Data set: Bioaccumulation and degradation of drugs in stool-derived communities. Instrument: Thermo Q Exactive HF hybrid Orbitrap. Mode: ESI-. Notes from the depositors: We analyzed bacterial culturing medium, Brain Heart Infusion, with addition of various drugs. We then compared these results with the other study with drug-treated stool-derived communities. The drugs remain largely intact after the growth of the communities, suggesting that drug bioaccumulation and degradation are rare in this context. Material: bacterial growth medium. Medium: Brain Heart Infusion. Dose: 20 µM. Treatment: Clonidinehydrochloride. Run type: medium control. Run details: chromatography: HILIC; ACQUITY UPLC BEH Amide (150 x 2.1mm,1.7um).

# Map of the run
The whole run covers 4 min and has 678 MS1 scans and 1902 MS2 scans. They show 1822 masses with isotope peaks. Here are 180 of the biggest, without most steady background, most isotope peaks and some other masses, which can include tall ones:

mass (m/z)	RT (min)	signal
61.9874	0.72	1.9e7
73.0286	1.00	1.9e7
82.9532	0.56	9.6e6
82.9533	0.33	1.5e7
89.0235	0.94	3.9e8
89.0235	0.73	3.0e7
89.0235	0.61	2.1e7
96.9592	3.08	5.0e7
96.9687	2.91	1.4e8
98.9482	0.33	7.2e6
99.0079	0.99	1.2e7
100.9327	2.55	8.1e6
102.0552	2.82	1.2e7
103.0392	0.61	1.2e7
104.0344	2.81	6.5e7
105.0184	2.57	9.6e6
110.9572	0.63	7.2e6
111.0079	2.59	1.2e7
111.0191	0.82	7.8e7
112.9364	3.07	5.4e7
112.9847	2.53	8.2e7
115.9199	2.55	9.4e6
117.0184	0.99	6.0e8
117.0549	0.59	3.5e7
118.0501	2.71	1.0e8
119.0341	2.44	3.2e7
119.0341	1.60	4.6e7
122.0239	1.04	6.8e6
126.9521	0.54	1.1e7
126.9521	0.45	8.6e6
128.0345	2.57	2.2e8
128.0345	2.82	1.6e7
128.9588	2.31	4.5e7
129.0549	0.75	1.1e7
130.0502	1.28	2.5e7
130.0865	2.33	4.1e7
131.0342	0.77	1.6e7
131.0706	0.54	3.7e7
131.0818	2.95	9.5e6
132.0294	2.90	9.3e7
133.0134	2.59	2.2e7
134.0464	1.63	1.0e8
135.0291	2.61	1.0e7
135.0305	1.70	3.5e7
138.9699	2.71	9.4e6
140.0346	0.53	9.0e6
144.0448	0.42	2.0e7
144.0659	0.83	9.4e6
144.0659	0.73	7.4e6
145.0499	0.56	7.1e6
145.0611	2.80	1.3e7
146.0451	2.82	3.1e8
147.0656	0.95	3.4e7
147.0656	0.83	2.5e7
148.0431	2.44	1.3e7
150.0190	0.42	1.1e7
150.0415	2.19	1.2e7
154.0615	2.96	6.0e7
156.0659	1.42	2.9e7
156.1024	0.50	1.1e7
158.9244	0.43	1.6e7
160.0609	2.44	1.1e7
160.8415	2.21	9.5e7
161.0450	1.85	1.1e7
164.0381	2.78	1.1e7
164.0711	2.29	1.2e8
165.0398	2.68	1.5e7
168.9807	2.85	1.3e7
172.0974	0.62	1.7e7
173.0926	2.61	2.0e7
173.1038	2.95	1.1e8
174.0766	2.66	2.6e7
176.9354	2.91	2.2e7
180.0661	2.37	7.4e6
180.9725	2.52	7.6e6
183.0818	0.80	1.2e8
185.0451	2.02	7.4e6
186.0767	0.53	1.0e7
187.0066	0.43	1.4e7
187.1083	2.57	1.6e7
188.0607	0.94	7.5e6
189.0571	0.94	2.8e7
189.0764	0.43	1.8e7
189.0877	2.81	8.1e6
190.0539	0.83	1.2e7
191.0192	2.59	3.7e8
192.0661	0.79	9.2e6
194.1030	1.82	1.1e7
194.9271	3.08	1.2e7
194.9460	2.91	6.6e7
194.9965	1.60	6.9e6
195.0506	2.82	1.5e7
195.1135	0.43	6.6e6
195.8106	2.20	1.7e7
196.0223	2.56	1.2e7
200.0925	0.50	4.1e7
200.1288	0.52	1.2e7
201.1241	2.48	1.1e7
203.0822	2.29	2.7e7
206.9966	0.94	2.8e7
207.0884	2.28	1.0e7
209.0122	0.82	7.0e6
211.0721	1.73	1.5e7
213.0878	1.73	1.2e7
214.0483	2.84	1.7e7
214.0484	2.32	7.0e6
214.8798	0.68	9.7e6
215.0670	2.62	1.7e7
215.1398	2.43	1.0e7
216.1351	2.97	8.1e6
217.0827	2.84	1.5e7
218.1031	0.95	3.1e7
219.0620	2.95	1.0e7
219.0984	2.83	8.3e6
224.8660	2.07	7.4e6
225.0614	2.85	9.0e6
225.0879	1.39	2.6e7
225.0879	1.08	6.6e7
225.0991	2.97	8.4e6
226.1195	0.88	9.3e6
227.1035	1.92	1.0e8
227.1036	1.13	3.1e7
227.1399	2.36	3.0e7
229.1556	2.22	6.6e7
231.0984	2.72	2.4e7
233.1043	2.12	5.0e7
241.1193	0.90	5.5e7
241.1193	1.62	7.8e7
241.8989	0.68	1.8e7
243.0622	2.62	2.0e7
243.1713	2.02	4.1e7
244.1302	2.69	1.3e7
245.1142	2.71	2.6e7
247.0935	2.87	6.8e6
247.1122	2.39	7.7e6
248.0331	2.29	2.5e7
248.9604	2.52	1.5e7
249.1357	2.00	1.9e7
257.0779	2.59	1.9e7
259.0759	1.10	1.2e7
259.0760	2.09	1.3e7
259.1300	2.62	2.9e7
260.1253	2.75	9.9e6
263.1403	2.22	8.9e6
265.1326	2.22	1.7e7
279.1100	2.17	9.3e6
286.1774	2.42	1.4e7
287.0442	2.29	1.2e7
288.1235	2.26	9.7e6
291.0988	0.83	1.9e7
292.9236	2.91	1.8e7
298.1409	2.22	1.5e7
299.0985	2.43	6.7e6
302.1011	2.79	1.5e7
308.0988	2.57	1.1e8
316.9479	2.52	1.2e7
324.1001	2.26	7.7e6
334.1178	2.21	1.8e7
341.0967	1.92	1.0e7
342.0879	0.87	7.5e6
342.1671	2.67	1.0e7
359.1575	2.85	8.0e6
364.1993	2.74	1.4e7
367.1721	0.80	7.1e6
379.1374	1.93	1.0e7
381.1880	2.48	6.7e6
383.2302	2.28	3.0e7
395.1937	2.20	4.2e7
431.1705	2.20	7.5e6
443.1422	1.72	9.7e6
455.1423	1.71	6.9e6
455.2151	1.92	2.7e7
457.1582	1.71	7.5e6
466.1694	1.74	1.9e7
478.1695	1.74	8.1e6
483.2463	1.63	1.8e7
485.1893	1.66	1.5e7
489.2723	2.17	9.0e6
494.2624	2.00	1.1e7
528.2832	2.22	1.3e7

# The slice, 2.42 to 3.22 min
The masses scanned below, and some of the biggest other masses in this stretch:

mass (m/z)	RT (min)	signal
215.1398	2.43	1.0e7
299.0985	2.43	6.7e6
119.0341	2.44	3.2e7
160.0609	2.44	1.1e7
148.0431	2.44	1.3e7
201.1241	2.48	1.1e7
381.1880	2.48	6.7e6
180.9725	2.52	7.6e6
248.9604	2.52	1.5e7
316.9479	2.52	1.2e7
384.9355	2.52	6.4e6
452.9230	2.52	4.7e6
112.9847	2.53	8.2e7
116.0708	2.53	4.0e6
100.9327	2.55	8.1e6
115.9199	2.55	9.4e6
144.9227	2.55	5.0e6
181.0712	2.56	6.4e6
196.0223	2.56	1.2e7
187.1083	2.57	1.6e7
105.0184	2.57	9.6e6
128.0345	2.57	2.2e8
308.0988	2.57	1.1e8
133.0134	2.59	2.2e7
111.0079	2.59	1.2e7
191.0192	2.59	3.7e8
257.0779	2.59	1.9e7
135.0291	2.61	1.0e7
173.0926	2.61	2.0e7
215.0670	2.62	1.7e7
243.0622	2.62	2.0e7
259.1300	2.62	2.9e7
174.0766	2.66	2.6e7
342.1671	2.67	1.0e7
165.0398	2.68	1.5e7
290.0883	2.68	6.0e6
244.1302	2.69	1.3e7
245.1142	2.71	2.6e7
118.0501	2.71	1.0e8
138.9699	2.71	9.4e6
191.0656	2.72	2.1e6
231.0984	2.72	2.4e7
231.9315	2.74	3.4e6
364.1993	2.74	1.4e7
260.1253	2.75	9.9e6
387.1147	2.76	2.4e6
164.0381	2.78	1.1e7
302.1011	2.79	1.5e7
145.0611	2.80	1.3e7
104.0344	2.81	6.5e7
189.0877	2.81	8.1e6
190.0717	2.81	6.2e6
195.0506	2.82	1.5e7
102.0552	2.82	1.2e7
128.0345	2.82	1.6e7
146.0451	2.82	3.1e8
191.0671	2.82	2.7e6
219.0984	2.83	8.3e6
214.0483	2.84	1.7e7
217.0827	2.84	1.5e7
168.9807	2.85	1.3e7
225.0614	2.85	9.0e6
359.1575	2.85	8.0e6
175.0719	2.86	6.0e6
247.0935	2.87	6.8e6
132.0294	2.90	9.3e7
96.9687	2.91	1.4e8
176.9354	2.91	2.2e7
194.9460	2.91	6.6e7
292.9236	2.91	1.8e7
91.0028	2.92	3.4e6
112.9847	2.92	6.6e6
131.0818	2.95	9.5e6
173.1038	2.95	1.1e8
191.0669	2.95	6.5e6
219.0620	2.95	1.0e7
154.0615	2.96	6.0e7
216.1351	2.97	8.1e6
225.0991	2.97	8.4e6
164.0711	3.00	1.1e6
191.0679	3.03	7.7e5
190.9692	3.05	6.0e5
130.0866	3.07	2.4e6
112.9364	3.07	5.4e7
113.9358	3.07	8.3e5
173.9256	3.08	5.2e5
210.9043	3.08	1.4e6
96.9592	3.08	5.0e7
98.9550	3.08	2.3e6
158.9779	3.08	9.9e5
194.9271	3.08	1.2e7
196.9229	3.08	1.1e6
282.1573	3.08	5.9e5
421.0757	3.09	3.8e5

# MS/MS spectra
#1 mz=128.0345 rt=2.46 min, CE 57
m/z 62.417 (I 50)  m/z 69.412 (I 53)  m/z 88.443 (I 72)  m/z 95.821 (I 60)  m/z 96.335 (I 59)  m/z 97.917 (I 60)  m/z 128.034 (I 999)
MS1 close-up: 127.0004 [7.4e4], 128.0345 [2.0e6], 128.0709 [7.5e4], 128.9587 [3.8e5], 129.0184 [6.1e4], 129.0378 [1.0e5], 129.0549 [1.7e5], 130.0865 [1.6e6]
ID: Ion formula C5H6NO3-; adduct and structure open. A better scan would help confirm this.

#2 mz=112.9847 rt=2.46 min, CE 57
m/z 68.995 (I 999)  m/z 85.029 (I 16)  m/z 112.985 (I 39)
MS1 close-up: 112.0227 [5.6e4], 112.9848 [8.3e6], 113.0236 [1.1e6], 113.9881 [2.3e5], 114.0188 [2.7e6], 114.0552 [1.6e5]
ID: [M-H]- of C2HF3O2, probably Trifluoroacetic acid, O=C(O)C(F)(F)F.
Ranked candidates for C2HF3O2 [M-H]-: Trifluoroacetic acid, O=C(O)C(F)(F)F (0.82); not listed (0.18)
Peak assignments: 112.985: C2F3O2- precursor; 68.995: CF3- (CO2 lost)

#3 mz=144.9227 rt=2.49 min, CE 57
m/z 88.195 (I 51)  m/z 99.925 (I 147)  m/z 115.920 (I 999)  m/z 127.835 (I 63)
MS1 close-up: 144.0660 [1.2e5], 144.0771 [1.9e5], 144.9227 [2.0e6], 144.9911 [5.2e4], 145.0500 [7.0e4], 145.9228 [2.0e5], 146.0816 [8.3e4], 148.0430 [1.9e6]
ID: Reads as iron adduct ion (FeC2HO4-). A better scan would help confirm this.

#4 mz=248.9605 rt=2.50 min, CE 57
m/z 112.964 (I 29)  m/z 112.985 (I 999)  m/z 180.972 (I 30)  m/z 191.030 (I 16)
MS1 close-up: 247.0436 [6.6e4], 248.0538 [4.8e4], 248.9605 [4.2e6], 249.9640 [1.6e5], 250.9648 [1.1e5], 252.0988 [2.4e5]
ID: Reads as inorganic or metal-containing ion.

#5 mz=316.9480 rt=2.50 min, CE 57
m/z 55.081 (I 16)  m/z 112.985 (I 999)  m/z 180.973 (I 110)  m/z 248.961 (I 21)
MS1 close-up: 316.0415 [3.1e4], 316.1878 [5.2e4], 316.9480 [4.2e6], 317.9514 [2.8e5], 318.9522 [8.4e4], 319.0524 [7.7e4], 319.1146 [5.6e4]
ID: Reads as salt cluster ion (C5HO6F6Na2-).

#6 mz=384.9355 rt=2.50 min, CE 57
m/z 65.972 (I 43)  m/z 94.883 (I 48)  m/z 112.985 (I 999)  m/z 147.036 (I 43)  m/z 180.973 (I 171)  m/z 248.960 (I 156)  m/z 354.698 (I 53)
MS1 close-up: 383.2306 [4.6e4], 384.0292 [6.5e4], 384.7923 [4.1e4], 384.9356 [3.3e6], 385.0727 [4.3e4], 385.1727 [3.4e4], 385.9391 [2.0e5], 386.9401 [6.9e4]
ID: Reads as salt cluster ion (C6O6F9Na2-).

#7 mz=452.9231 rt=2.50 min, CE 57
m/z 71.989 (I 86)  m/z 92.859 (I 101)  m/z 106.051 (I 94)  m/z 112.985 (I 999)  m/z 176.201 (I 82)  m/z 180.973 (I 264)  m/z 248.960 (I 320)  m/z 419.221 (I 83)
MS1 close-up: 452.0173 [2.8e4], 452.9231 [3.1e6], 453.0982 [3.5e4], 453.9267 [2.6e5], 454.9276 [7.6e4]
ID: Reads as inorganic or metal-containing ion.

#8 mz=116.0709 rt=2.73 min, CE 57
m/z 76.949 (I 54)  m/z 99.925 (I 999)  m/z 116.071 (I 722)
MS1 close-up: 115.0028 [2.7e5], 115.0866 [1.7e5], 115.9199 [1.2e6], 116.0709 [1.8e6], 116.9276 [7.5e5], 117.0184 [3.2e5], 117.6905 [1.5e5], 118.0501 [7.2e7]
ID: Ion formula C5H10NO2-; adduct and structure open. A better scan would help confirm this.

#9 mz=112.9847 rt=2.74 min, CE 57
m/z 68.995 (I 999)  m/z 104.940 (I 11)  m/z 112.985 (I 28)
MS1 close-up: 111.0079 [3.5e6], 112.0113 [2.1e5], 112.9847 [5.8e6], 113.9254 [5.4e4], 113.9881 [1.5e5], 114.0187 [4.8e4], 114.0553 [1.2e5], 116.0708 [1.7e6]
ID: [M-H]- of C2HF3O2, probably Trifluoroacetic acid, O=C(O)C(F)(F)F.
Ranked candidates for C2HF3O2 [M-H]-: Trifluoroacetic acid, O=C(O)C(F)(F)F (0.74); not listed (0.26)
Peak assignments: 112.985: C2F3O2- precursor; 68.995: CF3- (CO2 lost)

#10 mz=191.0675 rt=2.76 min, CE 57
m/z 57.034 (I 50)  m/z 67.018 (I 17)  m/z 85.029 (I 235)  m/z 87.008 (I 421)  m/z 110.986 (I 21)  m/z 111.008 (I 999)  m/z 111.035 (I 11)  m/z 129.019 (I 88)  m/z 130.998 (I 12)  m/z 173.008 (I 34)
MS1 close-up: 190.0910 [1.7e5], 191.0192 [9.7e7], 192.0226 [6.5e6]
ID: Best ion formula, uncertain: C6H11N2O5-. The spectrum may be mixed.
Peak assignments: 129.019: C5H5O4- (CH6N2O lost); 111.008: C5H3O3-; 87.008: C3H3O3- (C3H8N2O2 lost); 85.029: C4H5O2- (C2H6N2O3 lost); 57.034: C3H5O- (C3H6N2O4 lost)

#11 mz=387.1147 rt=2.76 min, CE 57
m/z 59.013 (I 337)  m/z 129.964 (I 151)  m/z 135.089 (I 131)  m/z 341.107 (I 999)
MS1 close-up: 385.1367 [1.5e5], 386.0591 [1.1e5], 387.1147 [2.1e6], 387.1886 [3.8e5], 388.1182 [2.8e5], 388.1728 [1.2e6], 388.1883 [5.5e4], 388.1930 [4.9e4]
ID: Best ion formula, uncertain: C13H23O13-.
Peak assignments: 341.107: C12H21O11- (CH2O2 lost); 59.013: C2H3O2-

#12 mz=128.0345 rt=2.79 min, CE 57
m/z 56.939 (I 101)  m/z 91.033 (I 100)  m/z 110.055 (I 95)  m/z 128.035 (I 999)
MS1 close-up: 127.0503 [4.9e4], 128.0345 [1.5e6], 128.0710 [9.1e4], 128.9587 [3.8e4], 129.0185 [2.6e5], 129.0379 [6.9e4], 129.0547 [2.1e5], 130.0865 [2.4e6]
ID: Best ion formula, uncertain: C5H6NO3-.

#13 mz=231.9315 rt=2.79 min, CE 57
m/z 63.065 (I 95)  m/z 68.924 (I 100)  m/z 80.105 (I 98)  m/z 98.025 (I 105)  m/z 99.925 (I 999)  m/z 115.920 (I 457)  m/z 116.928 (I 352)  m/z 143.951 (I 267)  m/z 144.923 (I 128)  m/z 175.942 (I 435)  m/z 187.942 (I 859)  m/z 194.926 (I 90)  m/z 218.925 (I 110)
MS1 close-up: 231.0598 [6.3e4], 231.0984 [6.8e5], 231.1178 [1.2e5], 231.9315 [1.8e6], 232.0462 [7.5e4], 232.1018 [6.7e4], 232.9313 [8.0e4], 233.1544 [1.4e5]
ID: Reads as inorganic or metal-containing ion.

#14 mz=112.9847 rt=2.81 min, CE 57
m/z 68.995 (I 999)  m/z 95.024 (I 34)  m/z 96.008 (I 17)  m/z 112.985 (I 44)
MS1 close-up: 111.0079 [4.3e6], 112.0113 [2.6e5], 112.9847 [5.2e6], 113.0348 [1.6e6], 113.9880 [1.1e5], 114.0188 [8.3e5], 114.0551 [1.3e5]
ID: Tentatively Trifluoroacetic acid, O=C(O)C(F)(F)F (C2HF3O2, [M-H]-).
Ranked candidates for C2HF3O2 [M-H]-: Trifluoroacetic acid, O=C(O)C(F)(F)F (0.60); not listed (0.40)
Peak assignments: 112.985: C2F3O2- precursor; 68.995: CF3- (CO2 lost)

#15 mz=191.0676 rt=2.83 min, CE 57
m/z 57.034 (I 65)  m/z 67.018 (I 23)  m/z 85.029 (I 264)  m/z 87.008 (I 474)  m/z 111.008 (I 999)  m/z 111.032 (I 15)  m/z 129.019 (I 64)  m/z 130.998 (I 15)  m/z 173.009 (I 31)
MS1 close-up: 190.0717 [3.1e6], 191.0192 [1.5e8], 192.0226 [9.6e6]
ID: Best ion formula, uncertain: C6H11N2O5-. The spectrum may be mixed.
Peak assignments: 129.019: C5H5O4- (CH6N2O lost); 111.008: C5H3O3-; 87.008: C3H3O3- (C3H8N2O2 lost); 85.029: C4H5O2- (C2H6N2O3 lost); 57.034: C3H5O- (C3H6N2O4 lost)

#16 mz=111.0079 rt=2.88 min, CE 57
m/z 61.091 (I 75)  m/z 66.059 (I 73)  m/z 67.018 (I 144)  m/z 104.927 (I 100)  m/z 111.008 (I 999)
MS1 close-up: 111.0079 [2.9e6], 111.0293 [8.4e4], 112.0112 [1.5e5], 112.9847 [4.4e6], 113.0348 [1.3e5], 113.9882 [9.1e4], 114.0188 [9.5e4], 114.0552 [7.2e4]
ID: C5H3O3-; most likely C5H4O3 as [M-H]-. No structure assigned.

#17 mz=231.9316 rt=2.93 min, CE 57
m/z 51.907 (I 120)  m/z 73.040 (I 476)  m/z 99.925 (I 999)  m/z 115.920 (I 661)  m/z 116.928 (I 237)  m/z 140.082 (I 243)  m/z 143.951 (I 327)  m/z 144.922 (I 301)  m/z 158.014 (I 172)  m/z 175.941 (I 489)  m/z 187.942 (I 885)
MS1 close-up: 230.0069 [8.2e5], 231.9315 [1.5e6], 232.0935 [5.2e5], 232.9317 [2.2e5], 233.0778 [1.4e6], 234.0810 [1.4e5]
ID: Reads as inorganic or metal-containing ion.

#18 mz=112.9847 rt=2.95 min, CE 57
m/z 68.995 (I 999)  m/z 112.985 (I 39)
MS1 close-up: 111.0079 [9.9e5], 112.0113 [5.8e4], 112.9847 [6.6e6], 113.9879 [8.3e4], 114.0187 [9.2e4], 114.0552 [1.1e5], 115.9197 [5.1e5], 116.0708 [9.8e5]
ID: [M-H]- of C2HF3O2, probably Trifluoroacetic acid, O=C(O)C(F)(F)F. A better scan would help confirm this.
Ranked candidates for C2HF3O2 [M-H]-: Trifluoroacetic acid, O=C(O)C(F)(F)F (0.77); not listed (0.23)
Peak assignments: 112.985: C2F3O2- precursor; 68.995: CF3- (CO2 lost)

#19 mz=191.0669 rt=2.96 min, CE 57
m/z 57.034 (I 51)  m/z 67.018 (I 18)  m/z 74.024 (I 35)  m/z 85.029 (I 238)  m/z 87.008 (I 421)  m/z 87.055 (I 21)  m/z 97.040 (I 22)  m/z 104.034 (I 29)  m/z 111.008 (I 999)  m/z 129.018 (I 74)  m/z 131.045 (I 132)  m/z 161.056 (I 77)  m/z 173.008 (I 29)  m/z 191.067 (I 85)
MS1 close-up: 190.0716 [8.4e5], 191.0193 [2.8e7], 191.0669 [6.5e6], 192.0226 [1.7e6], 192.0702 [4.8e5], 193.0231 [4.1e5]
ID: Best ion formula, uncertain: C6H11N2O5-. The spectrum may be mixed.
Peak assignments: 191.067: C6H11N2O5- precursor; 161.056: C5H9N2O4- (CH2O lost); 131.045: C4H7N2O3- (C2H4O2 lost); 129.018: C5H5O4- (CH6N2O lost); 111.008: C5H3O3-; 87.008: C3H3O3- (C3H8N2O2 lost); 85.029: C4H5O2- (C2H6N2O3 lost); 57.034: C3H5O- (C3H6N2O4 lost)

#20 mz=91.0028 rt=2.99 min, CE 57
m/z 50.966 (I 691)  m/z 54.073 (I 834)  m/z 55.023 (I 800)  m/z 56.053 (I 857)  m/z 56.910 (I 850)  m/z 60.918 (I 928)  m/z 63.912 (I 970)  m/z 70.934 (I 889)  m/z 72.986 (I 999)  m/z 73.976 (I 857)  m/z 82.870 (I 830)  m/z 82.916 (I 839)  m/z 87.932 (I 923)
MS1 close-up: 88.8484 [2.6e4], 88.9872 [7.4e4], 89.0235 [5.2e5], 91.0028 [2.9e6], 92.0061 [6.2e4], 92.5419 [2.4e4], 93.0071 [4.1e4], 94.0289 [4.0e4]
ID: Reads as inorganic or metal-containing ion.

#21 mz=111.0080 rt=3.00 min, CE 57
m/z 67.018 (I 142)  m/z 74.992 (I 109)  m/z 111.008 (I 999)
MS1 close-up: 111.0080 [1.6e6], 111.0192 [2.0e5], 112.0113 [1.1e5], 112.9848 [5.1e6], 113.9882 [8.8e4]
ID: C5H3O3-; most likely C5H4O3 as [M-H]-. No structure assigned. A better scan would help confirm this.
Ranked candidates for C5H4O3 [M-H]-: 2-Furoic acid, O=C(O)c1ccco1 (0.08); C=C1C=C(O)C(=O)O1 (in silico) (0.03); not listed (0.89)
Peak assignments: 111.008: C5H3O3- precursor; 67.018: C4H3O- (CO2 lost)

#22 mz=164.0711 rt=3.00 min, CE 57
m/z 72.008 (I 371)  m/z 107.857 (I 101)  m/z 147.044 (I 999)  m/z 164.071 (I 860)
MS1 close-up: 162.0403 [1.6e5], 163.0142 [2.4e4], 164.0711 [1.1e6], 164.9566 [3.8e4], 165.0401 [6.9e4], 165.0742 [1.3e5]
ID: C9H10NO2-; most likely C9H11NO2 as [M-H]-. No structure assigned.
Ranked candidates for C9H11NO2 [M-H]-: Phenylalanine, NC(Cc1ccccc1)C(=O)O (0.36); not listed (0.64)
Peak assignments: 164.071: C9H10NO2- precursor; 147.044: C9H7O2- (NH3 lost); 72.008: C2H2NO2- (C7H8 lost)

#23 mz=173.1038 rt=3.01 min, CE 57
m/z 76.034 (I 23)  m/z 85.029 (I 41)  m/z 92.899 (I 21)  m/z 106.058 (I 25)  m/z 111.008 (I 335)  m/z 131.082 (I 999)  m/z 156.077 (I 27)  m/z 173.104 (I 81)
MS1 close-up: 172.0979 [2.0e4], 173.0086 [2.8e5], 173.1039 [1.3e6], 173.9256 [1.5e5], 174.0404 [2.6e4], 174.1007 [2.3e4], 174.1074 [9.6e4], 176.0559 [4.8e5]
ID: Tentatively Arginine, NC(N)=NCCCC(N)C(=O)O (C6H14N4O2, [M-H]-).
Ranked candidates for C6H14N4O2 [M-H]-: Arginine, NC(N)=NCCCC(N)C(=O)O (0.66); not listed (0.34)
Peak assignments: 173.104: C6H13N4O2- precursor; 131.082: C5H11N2O2- (CH2N2 lost); 85.029: C4H5O2- (C2H8N4 lost)

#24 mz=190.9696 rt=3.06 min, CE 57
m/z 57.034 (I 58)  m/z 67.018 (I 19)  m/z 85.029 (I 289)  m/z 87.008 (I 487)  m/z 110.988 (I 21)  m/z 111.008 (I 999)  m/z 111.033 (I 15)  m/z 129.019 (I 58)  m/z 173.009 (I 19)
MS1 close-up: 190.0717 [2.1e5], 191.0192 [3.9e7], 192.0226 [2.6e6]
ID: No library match. No formula scored well. The spectrum may be mixed.

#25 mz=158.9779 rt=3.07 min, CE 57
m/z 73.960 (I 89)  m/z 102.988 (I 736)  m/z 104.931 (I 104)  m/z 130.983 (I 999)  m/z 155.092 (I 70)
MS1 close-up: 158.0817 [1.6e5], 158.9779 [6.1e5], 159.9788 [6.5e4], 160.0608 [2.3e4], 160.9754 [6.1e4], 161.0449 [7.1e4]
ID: Reads as magnesium adduct ion (MgC3H3O6-). A better scan would help confirm this.

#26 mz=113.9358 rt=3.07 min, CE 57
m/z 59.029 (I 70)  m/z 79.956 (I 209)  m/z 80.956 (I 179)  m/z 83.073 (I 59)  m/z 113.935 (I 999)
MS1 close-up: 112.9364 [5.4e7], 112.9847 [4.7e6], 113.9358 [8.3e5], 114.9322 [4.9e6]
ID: Reads as inorganic or metal-containing ion.

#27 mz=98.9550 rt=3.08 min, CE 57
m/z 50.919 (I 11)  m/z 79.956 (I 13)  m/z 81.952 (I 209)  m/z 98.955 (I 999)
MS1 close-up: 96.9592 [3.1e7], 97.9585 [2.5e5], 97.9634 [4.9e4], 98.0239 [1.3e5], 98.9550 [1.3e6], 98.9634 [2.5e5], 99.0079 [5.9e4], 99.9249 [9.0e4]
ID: Reads as inorganic or metal-containing ion. A better scan would help confirm this.

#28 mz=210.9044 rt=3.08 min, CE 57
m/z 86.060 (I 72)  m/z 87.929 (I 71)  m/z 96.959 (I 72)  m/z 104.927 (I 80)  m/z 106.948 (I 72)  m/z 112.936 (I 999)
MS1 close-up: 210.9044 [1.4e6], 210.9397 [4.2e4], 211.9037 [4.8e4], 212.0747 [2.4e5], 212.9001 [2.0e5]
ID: Reads as inorganic or metal-containing ion.

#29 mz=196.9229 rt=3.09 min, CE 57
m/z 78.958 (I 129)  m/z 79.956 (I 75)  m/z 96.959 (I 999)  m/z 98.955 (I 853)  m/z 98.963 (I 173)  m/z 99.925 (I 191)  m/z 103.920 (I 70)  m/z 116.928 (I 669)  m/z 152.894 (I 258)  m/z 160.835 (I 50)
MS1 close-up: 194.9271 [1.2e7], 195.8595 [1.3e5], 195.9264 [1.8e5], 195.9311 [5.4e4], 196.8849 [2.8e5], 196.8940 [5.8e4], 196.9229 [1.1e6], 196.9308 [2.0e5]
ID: Reads as inorganic or metal-containing ion.

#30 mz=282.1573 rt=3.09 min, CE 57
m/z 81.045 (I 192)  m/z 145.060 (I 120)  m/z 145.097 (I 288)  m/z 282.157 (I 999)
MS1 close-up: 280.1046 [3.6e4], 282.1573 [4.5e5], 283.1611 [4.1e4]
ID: C12H20N5O3-; most likely C12H21N5O3 as [M-H]-. No structure assigned.
Ranked candidates for C12H21N5O3 [M-H]-: Histidinyl-Lysine, NCCCCC(NC(=O)C(N)Cc1c[nH]cn1)C(=O)O (0.43); not listed (0.57)
Peak assignments: 282.157: C12H20N5O3- precursor; 145.097: C6H13N2O2- (C6H7N3O lost); 145.060: C5H9N2O3- (C7H11N3 lost); 81.045: C4H5N2-

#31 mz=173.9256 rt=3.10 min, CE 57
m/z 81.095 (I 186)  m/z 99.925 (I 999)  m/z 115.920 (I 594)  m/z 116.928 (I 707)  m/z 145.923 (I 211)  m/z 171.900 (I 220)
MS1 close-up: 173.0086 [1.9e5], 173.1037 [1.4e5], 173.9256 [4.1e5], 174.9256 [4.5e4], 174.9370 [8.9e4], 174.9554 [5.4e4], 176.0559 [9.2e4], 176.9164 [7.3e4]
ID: Reads as metal adduct ion.

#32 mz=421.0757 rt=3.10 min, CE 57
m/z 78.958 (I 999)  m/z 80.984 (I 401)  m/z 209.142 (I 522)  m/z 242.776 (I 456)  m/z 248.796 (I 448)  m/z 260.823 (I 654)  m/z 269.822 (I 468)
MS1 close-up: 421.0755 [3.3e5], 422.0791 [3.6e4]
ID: Ion formula C12H22O14P-; adduct and structure open. A better scan would help confirm this. Much of the strong signal is not assigned to this ion.

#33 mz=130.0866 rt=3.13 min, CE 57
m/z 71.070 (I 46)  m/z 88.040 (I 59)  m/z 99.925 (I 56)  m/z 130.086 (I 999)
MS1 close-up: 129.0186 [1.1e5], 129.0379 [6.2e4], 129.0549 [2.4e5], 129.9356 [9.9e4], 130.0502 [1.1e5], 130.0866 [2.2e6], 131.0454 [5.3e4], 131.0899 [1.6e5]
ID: Best ion formula, uncertain: C6H12NO2-.

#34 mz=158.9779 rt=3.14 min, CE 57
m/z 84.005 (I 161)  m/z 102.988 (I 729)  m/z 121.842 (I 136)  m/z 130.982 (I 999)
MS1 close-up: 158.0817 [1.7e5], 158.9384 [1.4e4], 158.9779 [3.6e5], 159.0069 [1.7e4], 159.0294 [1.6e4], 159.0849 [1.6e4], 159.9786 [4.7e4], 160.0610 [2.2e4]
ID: Reads as magnesium adduct ion (MgC3H3O6-).

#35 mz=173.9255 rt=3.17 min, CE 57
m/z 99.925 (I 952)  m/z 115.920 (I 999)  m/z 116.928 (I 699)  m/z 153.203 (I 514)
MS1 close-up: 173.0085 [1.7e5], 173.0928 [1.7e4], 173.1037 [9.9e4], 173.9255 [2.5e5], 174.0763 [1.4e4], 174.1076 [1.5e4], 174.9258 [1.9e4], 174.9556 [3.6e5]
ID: Reads as metal adduct ion.

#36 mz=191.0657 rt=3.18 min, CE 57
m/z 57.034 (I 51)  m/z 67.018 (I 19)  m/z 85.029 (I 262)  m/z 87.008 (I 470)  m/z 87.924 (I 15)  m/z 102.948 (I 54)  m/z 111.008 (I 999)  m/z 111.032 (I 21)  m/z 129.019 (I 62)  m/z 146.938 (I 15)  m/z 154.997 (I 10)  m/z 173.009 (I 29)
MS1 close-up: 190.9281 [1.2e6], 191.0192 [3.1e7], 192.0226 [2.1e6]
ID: Best ion formula, uncertain: C6H11N2O5-. A better scan would help confirm this. The spectrum may be mixed.
Peak assignments: 129.019: C5H5O4- (CH6N2O lost); 111.008: C5H3O3-; 87.008: C3H3O3- (C3H8N2O2 lost); 85.029: C4H5O2- (C2H6N2O3 lost); 57.034: C3H5O- (C3H6N2O4 lost)

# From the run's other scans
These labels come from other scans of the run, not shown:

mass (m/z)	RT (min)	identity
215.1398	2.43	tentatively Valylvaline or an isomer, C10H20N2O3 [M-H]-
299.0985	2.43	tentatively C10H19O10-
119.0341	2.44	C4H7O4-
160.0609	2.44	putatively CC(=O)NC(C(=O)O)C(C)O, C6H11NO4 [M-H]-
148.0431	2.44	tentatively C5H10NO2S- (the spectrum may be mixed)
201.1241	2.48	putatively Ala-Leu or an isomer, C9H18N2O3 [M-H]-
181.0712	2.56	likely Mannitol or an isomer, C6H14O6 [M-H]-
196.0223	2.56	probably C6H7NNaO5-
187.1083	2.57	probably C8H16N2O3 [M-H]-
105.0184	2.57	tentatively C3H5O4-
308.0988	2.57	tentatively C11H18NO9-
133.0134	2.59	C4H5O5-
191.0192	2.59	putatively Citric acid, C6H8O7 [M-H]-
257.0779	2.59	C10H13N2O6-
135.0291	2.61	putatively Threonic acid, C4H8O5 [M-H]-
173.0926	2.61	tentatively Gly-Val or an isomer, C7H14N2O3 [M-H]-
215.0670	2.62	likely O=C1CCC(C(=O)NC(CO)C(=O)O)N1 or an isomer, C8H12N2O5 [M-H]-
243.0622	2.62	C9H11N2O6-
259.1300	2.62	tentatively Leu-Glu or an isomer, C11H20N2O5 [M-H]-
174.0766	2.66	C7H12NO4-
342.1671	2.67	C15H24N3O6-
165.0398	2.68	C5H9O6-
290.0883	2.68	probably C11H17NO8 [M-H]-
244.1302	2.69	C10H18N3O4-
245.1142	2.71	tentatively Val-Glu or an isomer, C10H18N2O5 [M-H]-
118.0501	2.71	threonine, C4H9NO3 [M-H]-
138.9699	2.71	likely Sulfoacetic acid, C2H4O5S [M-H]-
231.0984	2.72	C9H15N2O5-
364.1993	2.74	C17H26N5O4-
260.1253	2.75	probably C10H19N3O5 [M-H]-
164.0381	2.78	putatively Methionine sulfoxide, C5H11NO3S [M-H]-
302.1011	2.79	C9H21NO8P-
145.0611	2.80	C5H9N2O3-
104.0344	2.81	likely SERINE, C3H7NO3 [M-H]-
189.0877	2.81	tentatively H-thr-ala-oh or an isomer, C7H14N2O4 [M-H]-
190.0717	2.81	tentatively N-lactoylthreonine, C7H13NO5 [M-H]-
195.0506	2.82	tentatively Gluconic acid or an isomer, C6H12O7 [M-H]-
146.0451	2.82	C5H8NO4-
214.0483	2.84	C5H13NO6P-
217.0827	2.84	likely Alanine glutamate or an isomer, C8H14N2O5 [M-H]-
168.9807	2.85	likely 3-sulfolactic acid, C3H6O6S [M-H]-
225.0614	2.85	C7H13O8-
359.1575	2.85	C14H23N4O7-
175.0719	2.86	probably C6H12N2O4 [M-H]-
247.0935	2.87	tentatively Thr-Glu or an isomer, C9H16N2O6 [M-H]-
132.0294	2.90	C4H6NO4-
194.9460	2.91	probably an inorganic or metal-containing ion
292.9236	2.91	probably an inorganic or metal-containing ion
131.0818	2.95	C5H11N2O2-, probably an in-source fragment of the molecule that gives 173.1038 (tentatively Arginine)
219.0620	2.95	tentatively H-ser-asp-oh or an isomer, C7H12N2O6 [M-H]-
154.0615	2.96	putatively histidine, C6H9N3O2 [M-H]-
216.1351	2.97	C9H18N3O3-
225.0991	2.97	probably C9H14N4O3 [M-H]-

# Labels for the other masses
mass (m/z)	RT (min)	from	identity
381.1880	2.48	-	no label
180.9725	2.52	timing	probably [M-H+HCOONa]- of the molecule that gives 112.9847 (likely Trifluoroacetic acid), usually a lab contaminant
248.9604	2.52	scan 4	probably an inorganic or metal-containing ion
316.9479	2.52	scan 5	probably a salt cluster ion
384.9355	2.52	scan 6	probably a salt cluster ion
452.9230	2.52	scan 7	probably an inorganic or metal-containing ion
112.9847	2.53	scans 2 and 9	likely Trifluoroacetic acid, C2HF3O2 [M-H]-, usually a lab contaminant
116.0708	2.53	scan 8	probably C5H10NO2-
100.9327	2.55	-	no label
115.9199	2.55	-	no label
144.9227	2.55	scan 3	probably an iron adduct ion
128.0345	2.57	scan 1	probably C5H6NO3-
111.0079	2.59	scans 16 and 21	probably C5H4O3 [M-H]-
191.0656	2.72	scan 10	tentatively C6H11N2O5- (the spectrum may be mixed)
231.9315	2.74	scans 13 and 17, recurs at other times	probably an inorganic or metal-containing ion (perhaps background, or a peak's tail)
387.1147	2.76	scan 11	tentatively C13H23O13-
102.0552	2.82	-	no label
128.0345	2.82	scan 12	tentatively C5H6NO3-
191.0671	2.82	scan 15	tentatively C6H11N2O5- (the spectrum may be mixed)
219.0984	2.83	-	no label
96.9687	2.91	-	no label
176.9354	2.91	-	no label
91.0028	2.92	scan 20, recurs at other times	probably an inorganic or metal-containing ion (perhaps background, or a peak's tail)
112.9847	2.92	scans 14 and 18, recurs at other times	likely Trifluoroacetic acid, C2HF3O2 [M-H]-, usually a lab contaminant (perhaps background, or a peak's tail)
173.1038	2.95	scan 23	tentatively Arginine, C6H14N4O2 [M-H]-
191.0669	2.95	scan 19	tentatively C6H11N2O5- (the spectrum may be mixed)
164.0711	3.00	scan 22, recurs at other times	probably C9H11NO2 [M-H]- (perhaps background, or a peak's tail)
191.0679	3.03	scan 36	tentatively C6H11N2O5- (the spectrum may be mixed)
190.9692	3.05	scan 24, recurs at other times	no label (perhaps background, or a peak's tail)
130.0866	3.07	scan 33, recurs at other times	tentatively C6H12NO2- (perhaps background, or a peak's tail)
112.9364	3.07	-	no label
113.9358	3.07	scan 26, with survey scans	probably an isotope peak of 112.9364
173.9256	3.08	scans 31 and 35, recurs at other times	probably a metal adduct ion (perhaps background, or a peak's tail)
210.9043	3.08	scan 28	probably an inorganic or metal-containing ion
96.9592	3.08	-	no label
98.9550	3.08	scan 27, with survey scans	probably an isotope peak of 96.9592
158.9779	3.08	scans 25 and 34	probably a magnesium adduct ion
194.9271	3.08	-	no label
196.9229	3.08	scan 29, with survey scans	probably an isotope peak of 194.9271
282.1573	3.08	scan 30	probably C12H21N5O3 [M-H]-
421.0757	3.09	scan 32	probably C12H22O14P- (the spectrum may be mixed)

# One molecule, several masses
- At 2.53 min, 2 masses probably come from one molecule, likely Trifluoroacetic acid (C2HF3O2), usually a lab contaminant: 112.9847 [M-H]- and 180.9725 [M-H+HCOONa]-.
- At 2.95 min, 2 masses probably come from one molecule, tentatively Arginine (C6H14N4O2): 173.1038 [M-H]- and 131.0818 fragment.